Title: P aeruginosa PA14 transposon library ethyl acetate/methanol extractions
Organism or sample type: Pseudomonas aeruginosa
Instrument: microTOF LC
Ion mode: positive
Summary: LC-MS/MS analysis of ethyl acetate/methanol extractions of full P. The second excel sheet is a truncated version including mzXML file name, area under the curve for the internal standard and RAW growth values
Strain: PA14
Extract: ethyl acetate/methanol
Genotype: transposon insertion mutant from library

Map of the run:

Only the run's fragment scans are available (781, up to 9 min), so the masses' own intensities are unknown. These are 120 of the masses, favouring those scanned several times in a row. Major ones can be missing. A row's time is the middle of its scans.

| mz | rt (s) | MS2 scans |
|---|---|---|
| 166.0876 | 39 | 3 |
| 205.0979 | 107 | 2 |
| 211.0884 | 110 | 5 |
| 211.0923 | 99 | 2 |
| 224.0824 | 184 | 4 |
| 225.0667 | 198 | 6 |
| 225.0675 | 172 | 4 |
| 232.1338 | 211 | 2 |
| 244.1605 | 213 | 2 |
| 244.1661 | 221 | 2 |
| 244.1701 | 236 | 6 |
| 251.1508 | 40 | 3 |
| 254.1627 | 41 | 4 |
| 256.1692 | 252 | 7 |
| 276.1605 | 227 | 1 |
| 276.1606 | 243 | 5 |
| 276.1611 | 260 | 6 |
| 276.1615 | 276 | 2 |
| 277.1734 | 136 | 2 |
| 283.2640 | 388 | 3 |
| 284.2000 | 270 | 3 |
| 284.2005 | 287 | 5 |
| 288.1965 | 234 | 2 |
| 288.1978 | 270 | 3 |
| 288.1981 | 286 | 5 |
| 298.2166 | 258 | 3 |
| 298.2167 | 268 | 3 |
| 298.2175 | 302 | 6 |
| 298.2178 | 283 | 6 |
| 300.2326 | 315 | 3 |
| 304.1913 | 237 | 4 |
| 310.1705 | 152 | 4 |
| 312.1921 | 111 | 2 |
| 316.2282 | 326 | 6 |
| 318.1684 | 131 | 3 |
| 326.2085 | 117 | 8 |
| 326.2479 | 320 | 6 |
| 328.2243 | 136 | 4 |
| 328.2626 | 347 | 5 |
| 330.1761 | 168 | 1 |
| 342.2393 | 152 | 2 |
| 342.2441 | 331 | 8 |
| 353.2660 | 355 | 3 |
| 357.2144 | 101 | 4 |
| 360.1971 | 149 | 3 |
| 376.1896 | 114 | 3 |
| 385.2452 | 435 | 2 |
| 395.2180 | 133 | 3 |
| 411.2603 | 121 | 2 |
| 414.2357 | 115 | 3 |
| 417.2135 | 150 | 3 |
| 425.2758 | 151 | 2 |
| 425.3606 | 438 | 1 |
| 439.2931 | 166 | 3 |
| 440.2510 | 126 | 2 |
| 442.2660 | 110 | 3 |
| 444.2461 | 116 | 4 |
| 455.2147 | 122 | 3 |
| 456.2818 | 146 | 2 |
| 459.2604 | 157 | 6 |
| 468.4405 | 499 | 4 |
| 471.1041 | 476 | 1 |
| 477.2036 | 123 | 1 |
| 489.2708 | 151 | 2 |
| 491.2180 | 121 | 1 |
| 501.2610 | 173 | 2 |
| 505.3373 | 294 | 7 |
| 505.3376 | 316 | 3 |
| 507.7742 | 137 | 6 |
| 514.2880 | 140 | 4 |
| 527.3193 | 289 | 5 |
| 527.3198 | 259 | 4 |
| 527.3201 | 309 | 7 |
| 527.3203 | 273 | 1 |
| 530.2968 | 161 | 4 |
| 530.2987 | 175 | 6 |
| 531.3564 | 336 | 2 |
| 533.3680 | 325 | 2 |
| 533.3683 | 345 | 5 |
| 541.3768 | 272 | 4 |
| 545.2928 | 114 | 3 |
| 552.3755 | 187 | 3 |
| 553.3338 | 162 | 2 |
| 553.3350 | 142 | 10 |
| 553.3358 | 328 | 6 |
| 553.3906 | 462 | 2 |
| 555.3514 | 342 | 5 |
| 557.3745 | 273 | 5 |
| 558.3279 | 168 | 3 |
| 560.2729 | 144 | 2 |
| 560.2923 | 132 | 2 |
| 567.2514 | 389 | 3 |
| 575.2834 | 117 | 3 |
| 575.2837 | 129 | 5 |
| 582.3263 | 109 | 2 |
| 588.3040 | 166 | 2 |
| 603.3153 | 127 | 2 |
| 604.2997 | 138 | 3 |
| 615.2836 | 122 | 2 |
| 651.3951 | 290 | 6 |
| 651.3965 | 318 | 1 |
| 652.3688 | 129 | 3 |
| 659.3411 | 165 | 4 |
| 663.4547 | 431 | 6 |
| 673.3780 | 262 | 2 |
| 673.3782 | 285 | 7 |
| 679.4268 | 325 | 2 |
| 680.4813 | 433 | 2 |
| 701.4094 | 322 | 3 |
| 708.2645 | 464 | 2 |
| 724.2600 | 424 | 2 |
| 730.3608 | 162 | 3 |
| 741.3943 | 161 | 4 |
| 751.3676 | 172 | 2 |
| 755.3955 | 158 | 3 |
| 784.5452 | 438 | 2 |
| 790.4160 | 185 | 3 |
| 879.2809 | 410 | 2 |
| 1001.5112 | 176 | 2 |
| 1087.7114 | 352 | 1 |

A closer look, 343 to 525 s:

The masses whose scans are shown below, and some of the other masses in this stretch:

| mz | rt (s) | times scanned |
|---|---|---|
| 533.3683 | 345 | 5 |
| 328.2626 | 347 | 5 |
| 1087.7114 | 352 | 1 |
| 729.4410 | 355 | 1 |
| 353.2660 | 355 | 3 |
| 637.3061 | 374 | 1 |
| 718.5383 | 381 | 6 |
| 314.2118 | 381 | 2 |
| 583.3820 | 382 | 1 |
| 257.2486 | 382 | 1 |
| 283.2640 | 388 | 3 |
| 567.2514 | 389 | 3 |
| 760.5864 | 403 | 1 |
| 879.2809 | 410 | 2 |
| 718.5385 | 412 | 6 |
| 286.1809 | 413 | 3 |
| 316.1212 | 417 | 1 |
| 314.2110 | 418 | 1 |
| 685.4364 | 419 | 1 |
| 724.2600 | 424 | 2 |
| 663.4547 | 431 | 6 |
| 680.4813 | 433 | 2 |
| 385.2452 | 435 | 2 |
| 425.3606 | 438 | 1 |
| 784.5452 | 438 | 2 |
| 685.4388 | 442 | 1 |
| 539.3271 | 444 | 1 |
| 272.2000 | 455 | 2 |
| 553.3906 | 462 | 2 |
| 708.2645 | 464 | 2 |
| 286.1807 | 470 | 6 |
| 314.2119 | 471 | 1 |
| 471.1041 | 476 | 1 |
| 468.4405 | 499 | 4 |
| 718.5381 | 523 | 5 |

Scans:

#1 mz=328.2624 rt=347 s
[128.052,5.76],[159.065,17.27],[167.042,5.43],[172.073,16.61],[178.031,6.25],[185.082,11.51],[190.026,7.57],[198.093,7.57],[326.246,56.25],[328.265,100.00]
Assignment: Ion formula probably C22H34NO+. A better scan would help confirm this.

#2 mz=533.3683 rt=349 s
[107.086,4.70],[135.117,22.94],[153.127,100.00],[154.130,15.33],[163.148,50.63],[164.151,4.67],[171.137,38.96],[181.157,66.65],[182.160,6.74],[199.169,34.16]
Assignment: [M+H]+ of C28H52O9; a weak lead is CCCCCCCCCC(CC(=O)OC(CCCCCCC)CC(=O)O)OC1OC(C)C(O)C(O)C1O or something close to it. Estimated probability 0.52. Class: Fatty Acyls.
Ranked candidates for C28H52O9 [M+H]+: CCCCCCCCCC(CC(=O)OC(CCCCCCC)CC(=O)O)OC1OC(C)C(O)C(O)C1O 0.26; CCCCCCCCCC(CC(=O)O)OC(=O)CC(CCCCCCC)OC1OC(C)C(O)C(O)C1O 0.18; not listed 0.56
Annotated peaks: 107.086 C8H11+; 135.117 C10H15+; 153.127 C10H17O+; 163.148 C12H19+; 171.137 C10H19O2+; 181.157 C12H21O+; 199.169 C12H23O2+

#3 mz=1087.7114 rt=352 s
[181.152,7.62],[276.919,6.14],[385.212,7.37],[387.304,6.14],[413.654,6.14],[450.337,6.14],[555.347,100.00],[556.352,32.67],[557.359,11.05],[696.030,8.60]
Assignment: Ion formula probably C56H104NaO18+. Much of the strong signal is not assigned to this ion.

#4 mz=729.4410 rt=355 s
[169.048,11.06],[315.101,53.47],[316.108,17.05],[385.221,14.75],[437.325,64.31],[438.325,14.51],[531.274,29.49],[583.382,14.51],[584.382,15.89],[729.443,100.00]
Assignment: C36H66NaO13+; most likely C36H66O13 as [M+Na]+. No structure assigned. Estimated probability 0.82.
Ranked candidates for C36H66O13 [M+Na]+: CCCCCCCCCC(CC(=O)O)OC(=O)CC(CCCCCCCCC)OC1OC(C)C(O)C(O)C1OC1OC(C)C(O)C(O)C1O 0.48; not listed 0.52
Annotated peaks: 583.382 C30H56NaO9+ loss of C6H10O4; 729.443 C36H66NaO13+ (precursor)

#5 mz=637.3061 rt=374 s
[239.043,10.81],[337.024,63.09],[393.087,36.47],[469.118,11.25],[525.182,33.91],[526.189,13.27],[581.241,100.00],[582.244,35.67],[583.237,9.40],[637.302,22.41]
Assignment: Ion formula probably C23H46N6NaO13+. A better scan would help confirm this. Estimated probability 0.50.
Ranked candidates for C23H46N6O13 [M+Na]+: Neomycin, NCC1OC(OC2C(CO)OC(OC3C(O)C(N)CC(N)C3OC3OC(CN)C(O)C(O)C3N)C2O)C(N)C(O)C1O 0.26; not listed 0.74
Annotated peaks: 469.118 C11H22N6NaO13+ loss of C12H24; 525.182 C15H30N6NaO13+ loss of C8H16; 581.241 C19H38N6NaO13+ loss of C4H8; 637.302 C23H46N6NaO13+ (precursor)

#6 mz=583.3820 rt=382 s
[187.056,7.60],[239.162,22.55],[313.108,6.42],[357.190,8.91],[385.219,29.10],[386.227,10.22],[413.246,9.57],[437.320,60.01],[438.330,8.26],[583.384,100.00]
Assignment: C30H56NaO9+; most likely C30H56O9 as [M+Na]+. No structure assigned. Estimated probability 0.89. Class: Fatty Acyls. A better scan would help confirm this.
Ranked candidates for C30H56O9 [M+Na]+: CCCCCCCCCC(CC(=O)O)OC(=O)CC(CCCCCCCCC)OC1OC(C)C(O)C(O)C1O 0.40; not listed 0.60
Annotated peaks: 437.320 C24H46NaO5+ loss of C6H10O4

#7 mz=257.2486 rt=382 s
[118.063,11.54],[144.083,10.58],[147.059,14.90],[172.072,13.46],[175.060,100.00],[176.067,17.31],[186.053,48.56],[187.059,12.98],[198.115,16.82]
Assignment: Ion formula probably C16H33O2+. A better scan would help confirm this. Much of the strong signal is not assigned to this ion.

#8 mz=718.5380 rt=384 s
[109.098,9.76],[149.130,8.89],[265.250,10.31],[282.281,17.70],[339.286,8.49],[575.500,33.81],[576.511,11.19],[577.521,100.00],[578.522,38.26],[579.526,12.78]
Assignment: Tentatively the lipid PE 34:1 (C39H76NO8P, [M+H]+). A better scan would help confirm this. Estimated probability 0.64.
Annotated peaks: 265.250 C18H33O+; 282.281 C18H36NO+; 339.286 C21H39O3+; 576.511 C33H71NO4P+ loss of C6H6O4; 577.521 C37H69O4+ loss of C2H8NO4P

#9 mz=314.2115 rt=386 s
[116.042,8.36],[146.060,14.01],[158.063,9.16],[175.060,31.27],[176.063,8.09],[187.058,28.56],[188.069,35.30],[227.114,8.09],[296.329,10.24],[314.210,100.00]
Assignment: Ion formula probably C20H28NO2+.

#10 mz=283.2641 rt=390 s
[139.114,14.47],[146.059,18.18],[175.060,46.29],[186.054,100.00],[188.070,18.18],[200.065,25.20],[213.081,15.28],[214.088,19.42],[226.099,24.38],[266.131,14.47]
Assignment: Ion formula probably C18H35O2+. A better scan would help confirm this. Much of the strong signal is not assigned to this ion.

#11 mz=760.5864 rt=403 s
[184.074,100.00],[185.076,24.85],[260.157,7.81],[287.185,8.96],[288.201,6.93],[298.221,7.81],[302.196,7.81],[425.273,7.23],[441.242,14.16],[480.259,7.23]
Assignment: C42H83NO8P+; most likely C42H82NO8P as [M+H]+. No structure assigned. Estimated probability 0.93. Class: Glycerophospholipids.
Annotated peaks: 287.185 C15H27O5+; 302.196 C15H28NO5+

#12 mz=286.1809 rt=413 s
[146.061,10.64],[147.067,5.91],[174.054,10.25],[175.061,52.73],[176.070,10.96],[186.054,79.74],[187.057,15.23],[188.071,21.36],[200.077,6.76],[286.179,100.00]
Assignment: Likely calcium adduct ion: CaC15H29NNa+. Estimated probability 0.79.

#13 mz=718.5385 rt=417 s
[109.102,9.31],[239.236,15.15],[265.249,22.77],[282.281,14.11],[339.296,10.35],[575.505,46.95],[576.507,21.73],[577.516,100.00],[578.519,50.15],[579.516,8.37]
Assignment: Probably PE 34:1, C39H76NO8P, as [M+H]+. Estimated probability 0.73.
Annotated peaks: 109.102 C8H13+; 239.236 C16H31O+; 282.281 C18H36NO+; 575.505 C37H67O4+; 577.516 C37H69O4+ loss of C2H8NO4P; 579.516 C33H72O5P+ loss of C6H5NO3

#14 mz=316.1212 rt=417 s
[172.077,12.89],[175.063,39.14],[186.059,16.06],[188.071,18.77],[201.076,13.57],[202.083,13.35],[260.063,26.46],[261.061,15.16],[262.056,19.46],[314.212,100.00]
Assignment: Ion formula probably C17H19ClN3O+. A better scan would help confirm this. Much of the strong signal is not assigned to this ion.

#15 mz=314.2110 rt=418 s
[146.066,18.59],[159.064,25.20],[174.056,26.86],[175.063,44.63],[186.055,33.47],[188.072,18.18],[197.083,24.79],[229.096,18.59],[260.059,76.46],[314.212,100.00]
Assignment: Ion formula probably C20H28NO2+. A better scan would help confirm this. Much of the strong signal is not assigned to this ion.

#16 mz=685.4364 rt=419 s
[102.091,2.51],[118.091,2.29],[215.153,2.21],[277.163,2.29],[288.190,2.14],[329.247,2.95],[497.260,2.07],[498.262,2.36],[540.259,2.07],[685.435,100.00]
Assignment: Composition C42H63NaO4P+; not identified further. Another ion of the same compound would help confirm this. Estimated probability 0.94.

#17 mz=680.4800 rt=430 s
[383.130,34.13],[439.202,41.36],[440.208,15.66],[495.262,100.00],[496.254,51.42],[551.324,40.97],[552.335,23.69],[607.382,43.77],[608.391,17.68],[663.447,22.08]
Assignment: Tentatively Tris(2,4-di-tert-butylphenyl)phosphate, CC(C)(C)c1ccc(OP(=O)(Oc2ccc(C(C)(C)C)cc2C(C)(C)C)Oc2ccc(C(C)(C)C)cc2C(C)(C)C)c(C(C)(C)C)c1 (C42H63O4P, [M+NH4]+). Estimated probability 0.57.
Ranked candidates for C42H63O4P [M+NH4]+: Tris(2,4-di-tert-butylphenyl)phosphate, CC(C)(C)c1ccc(OP(=O)(Oc2ccc(C(C)(C)C)cc2C(C)(C)C)Oc2ccc(C(C)(C)C)cc2C(C)(C)C)c(C(C)(C)C)c1 0.57; not listed 0.43
Annotated peaks: 439.202 C26H32O4P+; 495.262 C30H40O4P+ loss of C12H27N; 551.324 C34H48O4P+ loss of C8H19N; 608.391 C37H55NO4P+ loss of C5H12; 663.447 C42H64O4P+ loss of NH3

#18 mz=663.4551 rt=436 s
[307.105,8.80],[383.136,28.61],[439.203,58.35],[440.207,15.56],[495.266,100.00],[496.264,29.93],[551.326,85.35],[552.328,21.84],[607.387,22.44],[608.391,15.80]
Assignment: Elutes with scan 17, and together they fit one molecule, C42H63O4P, as [M+NH4]+ there and [M+H]+ here. Likely Tris(2,4-di-tert-butylphenyl)phosphate, CC(C)(C)c1ccc(OP(=O)(Oc2ccc(C(C)(C)C)cc2C(C)(C)C)Oc2ccc(C(C)(C)C)cc2C(C)(C)C)c(C(C)(C)C)c1 (C42H63O4P, [M+H]+). Estimated probability 0.83. Class: Organic phosphoric acids and derivatives.
Ranked candidates for C42H63O4P [M+H]+: Tris(2,4-di-tert-butylphenyl)phosphate, CC(C)(C)c1ccc(OP(=O)(Oc2ccc(C(C)(C)C)cc2C(C)(C)C)Oc2ccc(C(C)(C)C)cc2C(C)(C)C)c(C(C)(C)C)c1 0.83; not listed 0.17
Annotated peaks: 439.203 C26H32O4P+; 495.266 C30H40O4P+ loss of C12H24; 551.326 C34H48O4P+ loss of C8H16; 607.387 C38H56O4P+ loss of C4H8

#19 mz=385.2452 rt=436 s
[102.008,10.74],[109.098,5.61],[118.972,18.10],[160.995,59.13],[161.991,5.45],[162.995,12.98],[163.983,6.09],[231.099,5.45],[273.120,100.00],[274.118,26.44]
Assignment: C19H37N4S2+; most likely C19H36N4S2 as [M+H]+. No structure assigned. Estimated probability 0.81.
Ranked candidates for C19H36N4S2 [M+H]+: 4,6-bis(octylsulfanyl)-1,3,5-triazin-2-amine, CCCCCCCCSc1nc(N)nc(SCCCCCCCC)n1 0.23; 6-(dioctylamino)-1H-1,3,5-triazine-2,4-dithione, CCCCCCCCN(CCCCCCCC)c1nc(=S)[nH]c(=S)[nH]1 0.09; CCCCC(CC)CSc1nc(N)nc(SCC(CC)CCCC)n1 (in silico) 0.07; 6-[bis(2-ethylhexyl)amino]-1H-1,3,5-triazine-2,4-dithione, CCCCC(CC)CN(CC(CC)CCCC)c1nc(=S)[nH]c(=S)[nH]1 0.03; not listed 0.58
Annotated peaks: 118.972 C2H3N2S2+; 231.099 C10H19N2S2+ loss of C9H18N2; 273.120 C11H21N4S2+ loss of C8H16

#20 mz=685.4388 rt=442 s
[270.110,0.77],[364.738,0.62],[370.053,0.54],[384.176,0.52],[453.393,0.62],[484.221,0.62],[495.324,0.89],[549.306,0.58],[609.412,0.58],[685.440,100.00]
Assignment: Composition C42H63NaO4P+; not identified further. Another ion of the same compound would help confirm this.

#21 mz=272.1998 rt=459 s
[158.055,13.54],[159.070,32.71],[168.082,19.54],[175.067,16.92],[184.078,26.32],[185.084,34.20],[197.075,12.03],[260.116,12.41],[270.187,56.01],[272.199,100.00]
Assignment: Ion formula probably C18H26NO+.

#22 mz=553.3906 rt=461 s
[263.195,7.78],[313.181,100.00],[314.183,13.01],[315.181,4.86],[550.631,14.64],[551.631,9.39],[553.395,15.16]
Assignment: Ion formula probably C30H58NaO5S+. Estimated probability 0.71.
Ranked candidates for C30H58O5S [M+Na]+: Didodecyl 3,3'-sulphinylbispropionate, CCCCCCCCCCCCOC(=O)CC[S+]([O-])CCC(=O)OCCCCCCCCCCCC 0.37; not listed 0.63
Annotated peaks: 263.195 C15H28NaO2+; 553.395 C30H58NaO5S+ (precursor)

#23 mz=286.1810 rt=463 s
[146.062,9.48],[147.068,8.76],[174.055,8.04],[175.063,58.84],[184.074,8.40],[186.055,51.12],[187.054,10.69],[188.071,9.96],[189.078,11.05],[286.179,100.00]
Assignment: C18H24NO2+; most likely C18H23NO2 as [M+H]+. No structure assigned. Estimated probability 0.76.
Ranked candidates for C18H23NO2 [M+H]+: 1-hydroxy-2-(non-1-en-1-yl)quinolin-4-one, CCCCCCCC=Cc1cc(=O)c2ccccc2n1O 0.21; 1-hydroxy-2-[(E)-non-2-enyl]quinolin-4-one, CCCCCCC=CCc1cc(=O)c2ccccc2n1O 0.05; 3-(3-cyclohexylpropyl)-4-hydroxy-1H-quinolin-2-one, O=c1[nH]c2ccccc2c(O)c1CCCC1CCCCC1 0.04; not listed 0.70
Annotated peaks: 174.055 C10H8NO2+ loss of C8H16; 186.055 C11H8NO2+ loss of C7H16; 188.071 C11H10NO2+ loss of C7H14; 286.179 C18H24NO2+ (precursor)

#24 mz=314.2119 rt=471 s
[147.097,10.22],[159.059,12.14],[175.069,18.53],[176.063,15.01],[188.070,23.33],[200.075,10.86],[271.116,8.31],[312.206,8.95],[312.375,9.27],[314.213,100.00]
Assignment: Ion formula probably C20H28NO2+.

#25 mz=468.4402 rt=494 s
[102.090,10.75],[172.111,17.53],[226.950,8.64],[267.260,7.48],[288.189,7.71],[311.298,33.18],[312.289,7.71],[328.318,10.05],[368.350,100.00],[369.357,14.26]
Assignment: [M+H]+ of C29H57NO3; a weak lead is CCCCCCCCCCCCCCCCCC(=O)OCCN1C(C)(C)CC(O)CC1(C)C or something close to it. Estimated probability 0.59.
Annotated peaks: 102.090 C5H12NO+; 311.298 C20H39O2+ loss of C9H19NO; 312.289 C19H38NO2+ loss of C10H20O; 328.318 C20H42NO2+ loss of C9H16O; 368.350 C23H46NO2+ loss of C6H12O

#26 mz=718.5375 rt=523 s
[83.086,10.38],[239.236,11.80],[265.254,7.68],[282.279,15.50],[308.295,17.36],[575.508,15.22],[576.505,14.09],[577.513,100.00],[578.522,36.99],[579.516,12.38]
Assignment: C39H77NO8P+; most likely C39H76NO8P as [M+H]+. No structure assigned. Estimated probability 0.97. Class: Glycerophospholipids.
Annotated peaks: 83.086 C6H11+; 239.236 C16H31O+; 265.254 C18H33O+; 282.279 C18H36NO+; 308.295 C20H38NO+; 575.508 C37H67O4+; 576.505 C33H71NO4P+ loss of C6H6O4; 578.522 C33H73NO4P+ loss of C6H4O4

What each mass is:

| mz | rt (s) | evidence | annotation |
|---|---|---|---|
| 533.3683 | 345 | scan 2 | tentatively CCCCCCCCCC(CC(=O)OC(CCCCCCC)CC(=O)O)OC1OC(C)C(O)C(O)C1O or an isomer, C28H52O9 [M+H]+ |
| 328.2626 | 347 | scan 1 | tentatively C22H34NO+ |
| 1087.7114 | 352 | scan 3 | tentatively C56H104NaO18+ (the spectrum may be mixed) |
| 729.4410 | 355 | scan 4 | probably C36H66O13 [M+Na]+ |
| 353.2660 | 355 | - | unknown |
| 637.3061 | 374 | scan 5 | tentatively C23H46N6NaO13+ |
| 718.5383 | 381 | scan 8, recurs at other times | tentatively PE 34:1, C39H76NO8P [M+H]+ (perhaps background, or a peak's tail) |
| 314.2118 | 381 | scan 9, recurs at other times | tentatively C20H28NO2+ (perhaps background, or a peak's tail) |
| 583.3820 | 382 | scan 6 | probably C30H56O9 [M+Na]+ |
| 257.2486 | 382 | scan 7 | tentatively C16H33O2+ (the spectrum may be mixed) |
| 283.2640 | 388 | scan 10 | tentatively C18H35O2+ (the spectrum may be mixed) |
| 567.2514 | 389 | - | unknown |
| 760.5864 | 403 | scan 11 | probably C42H82NO8P [M+H]+ |
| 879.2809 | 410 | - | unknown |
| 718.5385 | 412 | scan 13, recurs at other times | likely PE 34:1, C39H76NO8P [M+H]+ (perhaps background, or a peak's tail) |
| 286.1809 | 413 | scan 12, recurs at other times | probably a calcium adduct ion (perhaps background, or a peak's tail) |
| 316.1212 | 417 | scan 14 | tentatively C17H19ClN3O+ (the spectrum may be mixed) |
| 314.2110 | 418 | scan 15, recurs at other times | tentatively C20H28NO2+ (the spectrum may be mixed) (perhaps background, or a peak's tail) |
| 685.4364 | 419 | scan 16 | probably C42H63NaO4P+ |
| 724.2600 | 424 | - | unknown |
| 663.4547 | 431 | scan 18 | likely Tris(2,4-di-tert-butylphenyl)phosphate, C42H63O4P [M+H]+, usually a lab contaminant |
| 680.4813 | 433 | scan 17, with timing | probably [M+NH4]+ of the molecule that gives 663.4547 (likely Tris(2,4-di-tert-butylphenyl)phosphate), usually a lab contaminant |
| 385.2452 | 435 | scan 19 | probably C19H36N4S2 [M+H]+ |
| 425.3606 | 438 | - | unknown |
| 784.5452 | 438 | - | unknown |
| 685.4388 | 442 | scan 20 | probably C42H63NaO4P+ |
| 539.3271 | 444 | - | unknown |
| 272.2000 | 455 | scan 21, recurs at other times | tentatively C18H26NO+ (perhaps background, or a peak's tail) |
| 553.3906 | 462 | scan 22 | tentatively C30H58NaO5S+ |
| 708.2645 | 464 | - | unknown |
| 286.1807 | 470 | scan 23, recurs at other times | probably C18H23NO2 [M+H]+ (perhaps background, or a peak's tail) |
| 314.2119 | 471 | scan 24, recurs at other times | tentatively C20H28NO2+ (perhaps background, or a peak's tail) |
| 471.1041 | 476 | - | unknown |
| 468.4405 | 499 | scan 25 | tentatively CCCCCCCCCCCCCCCCCC(=O)OCCN1C(C)(C)CC(O)CC1(C)C or an isomer, C29H57NO3 [M+H]+, usually a lab contaminant |
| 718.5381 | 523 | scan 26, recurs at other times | probably C39H76NO8P [M+H]+ (perhaps background, or a peak's tail) |

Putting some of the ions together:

- At 431 s, 2 masses probably come from one molecule, likely Tris(2,4-di-tert-butylphenyl)phosphate (C42H63O4P), usually a lab contaminant: 663.4547 [M+H]+ and 680.4813 [M+NH4]+.